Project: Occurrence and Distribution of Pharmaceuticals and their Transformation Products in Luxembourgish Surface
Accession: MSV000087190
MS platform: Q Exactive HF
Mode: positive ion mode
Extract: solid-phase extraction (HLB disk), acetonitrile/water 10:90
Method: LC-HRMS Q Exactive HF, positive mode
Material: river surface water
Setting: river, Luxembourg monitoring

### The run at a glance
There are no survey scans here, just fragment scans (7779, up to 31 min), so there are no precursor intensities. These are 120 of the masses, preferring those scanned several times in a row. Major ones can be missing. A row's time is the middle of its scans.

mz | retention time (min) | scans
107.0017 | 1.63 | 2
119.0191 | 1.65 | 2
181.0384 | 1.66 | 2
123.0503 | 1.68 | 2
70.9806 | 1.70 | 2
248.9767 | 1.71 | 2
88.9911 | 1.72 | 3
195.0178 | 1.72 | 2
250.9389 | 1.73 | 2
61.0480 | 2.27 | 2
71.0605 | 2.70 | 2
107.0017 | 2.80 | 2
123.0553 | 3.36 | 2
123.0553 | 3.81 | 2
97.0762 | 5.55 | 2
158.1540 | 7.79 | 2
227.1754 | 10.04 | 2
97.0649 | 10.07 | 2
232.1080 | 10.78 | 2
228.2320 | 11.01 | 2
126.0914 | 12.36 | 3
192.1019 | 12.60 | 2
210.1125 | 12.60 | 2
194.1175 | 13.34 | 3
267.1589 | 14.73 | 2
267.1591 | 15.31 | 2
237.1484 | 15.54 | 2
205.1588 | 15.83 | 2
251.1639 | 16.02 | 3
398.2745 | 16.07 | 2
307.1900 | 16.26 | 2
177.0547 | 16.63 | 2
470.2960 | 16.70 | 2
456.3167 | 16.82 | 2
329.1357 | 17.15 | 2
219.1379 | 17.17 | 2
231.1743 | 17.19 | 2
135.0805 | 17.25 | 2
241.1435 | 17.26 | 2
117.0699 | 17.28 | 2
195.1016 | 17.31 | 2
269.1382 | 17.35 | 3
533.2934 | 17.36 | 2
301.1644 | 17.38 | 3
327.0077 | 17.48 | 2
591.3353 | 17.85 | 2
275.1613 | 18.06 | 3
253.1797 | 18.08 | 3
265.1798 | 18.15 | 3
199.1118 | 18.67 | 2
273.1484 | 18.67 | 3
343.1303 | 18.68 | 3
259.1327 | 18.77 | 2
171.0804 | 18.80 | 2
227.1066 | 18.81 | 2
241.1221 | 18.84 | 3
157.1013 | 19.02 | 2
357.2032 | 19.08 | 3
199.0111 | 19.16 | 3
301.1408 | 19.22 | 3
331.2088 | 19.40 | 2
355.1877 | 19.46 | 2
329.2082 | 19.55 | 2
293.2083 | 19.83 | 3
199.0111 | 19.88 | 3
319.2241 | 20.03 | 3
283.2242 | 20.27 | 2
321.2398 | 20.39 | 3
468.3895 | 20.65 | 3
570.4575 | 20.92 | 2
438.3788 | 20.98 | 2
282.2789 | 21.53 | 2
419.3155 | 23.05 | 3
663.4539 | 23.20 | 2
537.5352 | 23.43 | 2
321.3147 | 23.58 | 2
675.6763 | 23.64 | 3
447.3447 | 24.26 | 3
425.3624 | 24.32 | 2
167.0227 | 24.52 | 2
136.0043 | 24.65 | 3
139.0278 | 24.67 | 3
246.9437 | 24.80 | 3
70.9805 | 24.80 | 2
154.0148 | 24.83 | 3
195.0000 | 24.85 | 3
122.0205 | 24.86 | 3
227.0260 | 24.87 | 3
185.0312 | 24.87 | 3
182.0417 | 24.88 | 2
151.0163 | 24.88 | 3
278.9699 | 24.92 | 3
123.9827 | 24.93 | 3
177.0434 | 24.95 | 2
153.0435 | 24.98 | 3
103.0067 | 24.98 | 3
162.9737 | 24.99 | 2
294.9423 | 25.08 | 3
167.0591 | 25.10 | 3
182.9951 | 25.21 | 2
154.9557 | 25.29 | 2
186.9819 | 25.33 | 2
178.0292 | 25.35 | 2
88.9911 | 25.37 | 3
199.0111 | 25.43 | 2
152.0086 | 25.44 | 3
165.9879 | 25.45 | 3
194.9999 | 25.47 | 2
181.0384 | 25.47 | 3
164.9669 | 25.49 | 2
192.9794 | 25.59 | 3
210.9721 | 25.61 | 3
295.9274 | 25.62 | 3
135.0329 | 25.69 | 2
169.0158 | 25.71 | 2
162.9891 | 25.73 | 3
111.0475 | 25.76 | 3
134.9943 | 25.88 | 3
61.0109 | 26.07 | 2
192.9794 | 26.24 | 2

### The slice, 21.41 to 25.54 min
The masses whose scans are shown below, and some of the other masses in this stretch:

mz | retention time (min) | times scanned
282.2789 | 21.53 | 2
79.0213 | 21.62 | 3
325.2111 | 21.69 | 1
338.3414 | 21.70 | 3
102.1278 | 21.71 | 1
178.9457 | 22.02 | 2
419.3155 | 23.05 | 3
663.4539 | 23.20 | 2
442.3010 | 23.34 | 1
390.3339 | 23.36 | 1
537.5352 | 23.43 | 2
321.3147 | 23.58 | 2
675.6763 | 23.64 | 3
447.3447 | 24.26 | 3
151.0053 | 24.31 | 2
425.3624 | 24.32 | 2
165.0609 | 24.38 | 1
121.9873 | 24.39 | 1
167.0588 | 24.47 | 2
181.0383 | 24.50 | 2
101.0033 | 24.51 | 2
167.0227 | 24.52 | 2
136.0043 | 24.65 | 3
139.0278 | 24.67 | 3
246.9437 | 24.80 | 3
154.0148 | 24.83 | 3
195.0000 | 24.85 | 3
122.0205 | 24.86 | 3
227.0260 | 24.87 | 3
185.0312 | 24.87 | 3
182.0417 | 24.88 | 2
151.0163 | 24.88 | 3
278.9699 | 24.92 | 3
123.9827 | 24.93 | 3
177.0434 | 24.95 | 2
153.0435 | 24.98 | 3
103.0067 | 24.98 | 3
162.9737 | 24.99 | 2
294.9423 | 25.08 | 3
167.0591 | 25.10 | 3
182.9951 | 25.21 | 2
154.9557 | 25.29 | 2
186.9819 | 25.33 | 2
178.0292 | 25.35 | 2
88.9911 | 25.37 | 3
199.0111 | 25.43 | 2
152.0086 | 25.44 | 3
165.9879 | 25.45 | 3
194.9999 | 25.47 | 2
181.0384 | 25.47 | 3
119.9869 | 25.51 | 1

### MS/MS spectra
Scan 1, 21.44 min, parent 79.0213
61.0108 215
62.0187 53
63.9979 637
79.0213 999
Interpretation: C2H6OS, seen as [M+H]+; assigned to Dimethyl sulfoxide, C[S+](C)[O-].
Structure candidates for C2H6OS [M+H]+, most likely first:
0.90 Dimethyl sulfoxide, C[S+](C)[O-]
0.10 none of these
Peak assignments:
61.0108: C2H5S+
79.0213: C2H7OS+ precursor

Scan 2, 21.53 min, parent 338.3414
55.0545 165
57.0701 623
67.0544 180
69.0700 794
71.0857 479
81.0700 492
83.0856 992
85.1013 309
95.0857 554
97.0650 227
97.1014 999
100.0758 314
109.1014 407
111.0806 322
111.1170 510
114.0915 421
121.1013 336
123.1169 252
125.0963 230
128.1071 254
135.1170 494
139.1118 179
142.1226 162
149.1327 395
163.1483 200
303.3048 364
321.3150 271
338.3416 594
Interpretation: Likely formula C22H43NO ([M+H]+, ion C22H44NO+). Class: Fatty Acyls.
Peak assignments:
55.0545: C4H7+
57.0701: C4H9+
67.0544: C5H7+
69.0700: C5H9+
71.0857: C5H11+
81.0700: C6H9+
83.0856: C6H11+
85.1013: C6H13+
95.0857: C7H11+
97.0650: C6H9O+
97.1014: C7H13+
100.0758: C5H10NO+
109.1014: C8H13+
111.0806: C7H11O+
111.1170: C8H15+
114.0915: C6H12NO+
121.1013: C9H13+
123.1169: C9H15+
125.0963: C8H13O+
128.1071: C7H14NO+
135.1170: C10H15+
139.1118: C9H15O+
142.1226: C8H16NO+
149.1327: C11H17+
163.1483: C12H19+
303.3048: C22H39+
321.3150: C22H41O+
338.3416: C22H44NO+ precursor

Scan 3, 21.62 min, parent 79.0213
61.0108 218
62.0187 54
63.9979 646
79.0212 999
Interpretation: C2H6OS, seen as [M+H]+; assigned to Dimethyl sulfoxide, C[S+](C)[O-].
Structure candidates for C2H6OS [M+H]+, most likely first:
0.90 Dimethyl sulfoxide, C[S+](C)[O-]
0.10 none of these
Peak assignments:
61.0108: C2H5S+
79.0212: C2H7OS+ precursor

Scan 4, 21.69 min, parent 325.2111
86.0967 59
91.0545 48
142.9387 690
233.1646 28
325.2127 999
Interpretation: Small ions: 91.0545 C7H7+, 86.0967 C5H12N+.

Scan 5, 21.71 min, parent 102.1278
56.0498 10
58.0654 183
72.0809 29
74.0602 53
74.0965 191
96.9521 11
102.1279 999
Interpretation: Likely Triethylamine, CCN(CC)CC (C6H15N, [M+H]+). Class: Organonitrogen compounds.
Structure candidates for C6H15N [M+H]+, most likely first:
0.76 Triethylamine, CCN(CC)CC
0.24 none of these
Peak assignments:
58.0654: C3H8N+
72.0809: C4H10N+
74.0965: C4H12N+
102.1279: C6H16N+ precursor

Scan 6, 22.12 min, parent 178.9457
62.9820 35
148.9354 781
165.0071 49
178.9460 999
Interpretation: Likely inorganic or metal-containing ion. A better scan would help confirm this.

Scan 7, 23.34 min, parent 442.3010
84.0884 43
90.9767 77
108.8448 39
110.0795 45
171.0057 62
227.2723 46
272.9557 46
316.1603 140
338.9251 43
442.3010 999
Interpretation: Best ion formula, uncertain: C26H42NaO4+. The selected precursor is its M+1 isotope peak.

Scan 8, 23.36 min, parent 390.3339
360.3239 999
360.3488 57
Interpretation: Mass differences fit CH2O to 360.3239. Tentative formulas, best first: C20H44N3O4+, score 0.10.

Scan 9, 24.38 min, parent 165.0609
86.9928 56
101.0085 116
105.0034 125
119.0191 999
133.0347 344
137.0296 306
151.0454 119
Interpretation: Probably not a sample metabolite as such: magnesium adduct ion, MgC4H13O5+.

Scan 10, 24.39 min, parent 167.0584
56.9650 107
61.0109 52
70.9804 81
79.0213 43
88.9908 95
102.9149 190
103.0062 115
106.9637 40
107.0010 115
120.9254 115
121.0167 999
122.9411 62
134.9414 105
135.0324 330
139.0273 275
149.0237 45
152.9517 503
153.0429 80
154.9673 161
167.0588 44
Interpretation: Probably not a sample metabolite as such: magnesium adduct ion, MgC4H15O3S+.

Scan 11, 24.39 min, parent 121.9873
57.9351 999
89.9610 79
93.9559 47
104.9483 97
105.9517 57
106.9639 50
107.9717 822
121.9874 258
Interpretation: Likely inorganic or metal-containing ion.

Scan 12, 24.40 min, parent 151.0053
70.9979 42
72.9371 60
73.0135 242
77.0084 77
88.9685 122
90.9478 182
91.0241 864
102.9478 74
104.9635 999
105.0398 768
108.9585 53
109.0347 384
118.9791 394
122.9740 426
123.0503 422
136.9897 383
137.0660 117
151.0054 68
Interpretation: Probably not a sample metabolite as such: iron adduct ion, FeC3H11O3+. A better scan would help confirm this.

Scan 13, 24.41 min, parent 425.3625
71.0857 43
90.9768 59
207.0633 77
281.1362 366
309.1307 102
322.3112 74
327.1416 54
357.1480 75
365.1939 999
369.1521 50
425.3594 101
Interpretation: Ion formula C26H49O4+; adduct and structure open. This ion alone may not settle the call. Much of the strong signal is not assigned to this ion.

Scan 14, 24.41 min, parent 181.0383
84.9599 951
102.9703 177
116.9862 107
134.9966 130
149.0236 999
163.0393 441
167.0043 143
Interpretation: Probably not a sample metabolite as such: calcium adduct ion, CaC4H13O5+.

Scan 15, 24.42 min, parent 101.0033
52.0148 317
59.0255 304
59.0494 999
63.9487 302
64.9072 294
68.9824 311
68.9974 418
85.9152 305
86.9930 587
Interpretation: Ion formula C2H6NaOS+; adduct and structure open. This ion alone may not settle the call.

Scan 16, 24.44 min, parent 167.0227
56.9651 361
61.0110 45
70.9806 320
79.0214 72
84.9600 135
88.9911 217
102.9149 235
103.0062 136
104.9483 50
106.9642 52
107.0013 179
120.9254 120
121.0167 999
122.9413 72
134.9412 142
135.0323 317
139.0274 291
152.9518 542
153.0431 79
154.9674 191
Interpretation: Probably not a sample metabolite as such: calcium adduct ion, CaC3H11O5+.

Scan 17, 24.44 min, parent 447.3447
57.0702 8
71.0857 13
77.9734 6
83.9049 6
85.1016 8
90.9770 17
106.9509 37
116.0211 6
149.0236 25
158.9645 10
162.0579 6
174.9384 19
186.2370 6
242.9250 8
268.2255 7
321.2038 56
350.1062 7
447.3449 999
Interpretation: [M+Na]+ of C26H48O4; best candidate, uncertain: DINCH, CC(C)CCCCCCOC(=O)C1CCCCC1C(=O)OCCCCCCC(C)C.

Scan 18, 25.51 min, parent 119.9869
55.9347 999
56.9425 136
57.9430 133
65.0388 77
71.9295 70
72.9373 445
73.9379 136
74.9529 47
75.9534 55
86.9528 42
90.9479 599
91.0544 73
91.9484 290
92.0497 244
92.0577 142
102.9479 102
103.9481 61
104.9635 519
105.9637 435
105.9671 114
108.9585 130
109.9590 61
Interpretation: Likely inorganic or metal-containing ion.

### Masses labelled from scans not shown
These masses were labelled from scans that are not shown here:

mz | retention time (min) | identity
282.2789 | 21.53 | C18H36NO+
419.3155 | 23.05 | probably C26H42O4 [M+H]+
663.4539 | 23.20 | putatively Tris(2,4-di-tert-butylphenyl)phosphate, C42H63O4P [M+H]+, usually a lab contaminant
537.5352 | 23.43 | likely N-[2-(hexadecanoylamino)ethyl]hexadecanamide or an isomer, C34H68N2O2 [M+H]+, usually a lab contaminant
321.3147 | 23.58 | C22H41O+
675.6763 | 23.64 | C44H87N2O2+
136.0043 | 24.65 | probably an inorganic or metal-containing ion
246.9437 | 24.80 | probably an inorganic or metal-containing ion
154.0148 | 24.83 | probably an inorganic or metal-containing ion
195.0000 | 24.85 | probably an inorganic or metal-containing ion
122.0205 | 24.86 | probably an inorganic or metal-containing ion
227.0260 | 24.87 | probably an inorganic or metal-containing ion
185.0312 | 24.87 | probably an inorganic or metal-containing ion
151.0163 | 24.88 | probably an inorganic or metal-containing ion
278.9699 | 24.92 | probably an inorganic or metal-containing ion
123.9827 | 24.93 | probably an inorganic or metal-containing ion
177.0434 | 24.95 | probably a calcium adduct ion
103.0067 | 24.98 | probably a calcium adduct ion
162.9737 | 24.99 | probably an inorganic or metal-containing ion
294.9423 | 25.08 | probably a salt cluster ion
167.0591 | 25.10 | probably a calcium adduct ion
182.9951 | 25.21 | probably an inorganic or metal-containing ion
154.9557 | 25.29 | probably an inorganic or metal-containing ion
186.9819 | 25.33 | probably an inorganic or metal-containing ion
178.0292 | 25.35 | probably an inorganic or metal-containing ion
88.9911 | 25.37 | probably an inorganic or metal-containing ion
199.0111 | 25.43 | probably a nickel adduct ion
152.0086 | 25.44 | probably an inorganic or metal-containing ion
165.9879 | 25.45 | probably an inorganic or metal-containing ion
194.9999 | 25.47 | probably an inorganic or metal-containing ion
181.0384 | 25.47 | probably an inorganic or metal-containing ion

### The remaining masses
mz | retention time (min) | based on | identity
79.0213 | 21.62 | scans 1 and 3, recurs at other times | Dimethyl sulfoxide, C2H6OS [M+H]+, usually a lab contaminant (perhaps background, or a peak's tail)
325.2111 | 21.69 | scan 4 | unlabelled
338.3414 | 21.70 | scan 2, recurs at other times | probably C22H43NO [M+H]+ (perhaps background, or a peak's tail)
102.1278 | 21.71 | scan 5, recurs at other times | likely Triethylamine, C6H15N [M+H]+, usually a lab contaminant (perhaps background, or a peak's tail)
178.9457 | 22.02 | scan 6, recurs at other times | probably an inorganic or metal-containing ion (perhaps background, or a peak's tail)
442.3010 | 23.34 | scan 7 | perhaps an isotope peak of C26H42NaO4+
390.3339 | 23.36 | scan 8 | unlabelled
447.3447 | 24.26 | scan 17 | tentatively DINCH, C26H48O4 [M+Na]+, usually a lab contaminant
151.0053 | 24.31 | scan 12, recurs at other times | probably an iron adduct ion (perhaps background, or a peak's tail)
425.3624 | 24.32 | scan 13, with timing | probably [M+H]+ of the molecule that gives 447.3447 (tentatively DINCH), usually a lab contaminant
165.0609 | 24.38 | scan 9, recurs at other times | probably a magnesium adduct ion (perhaps background, or a peak's tail)
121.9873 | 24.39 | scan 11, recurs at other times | probably an inorganic or metal-containing ion (perhaps background, or a peak's tail)
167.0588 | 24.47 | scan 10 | probably a magnesium adduct ion
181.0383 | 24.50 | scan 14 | probably a calcium adduct ion
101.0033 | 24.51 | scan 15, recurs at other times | probably C2H6NaOS+ (perhaps background, or a peak's tail)
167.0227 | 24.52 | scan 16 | probably a calcium adduct ion
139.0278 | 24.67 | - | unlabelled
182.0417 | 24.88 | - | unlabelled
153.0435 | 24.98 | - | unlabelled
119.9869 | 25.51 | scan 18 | probably an inorganic or metal-containing ion

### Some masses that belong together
- At 24.26 min, 2 masses probably come from one molecule, tentatively DINCH (C26H48O4), usually a lab contaminant: 447.3447 [M+Na]+ and 425.3624 [M+H]+.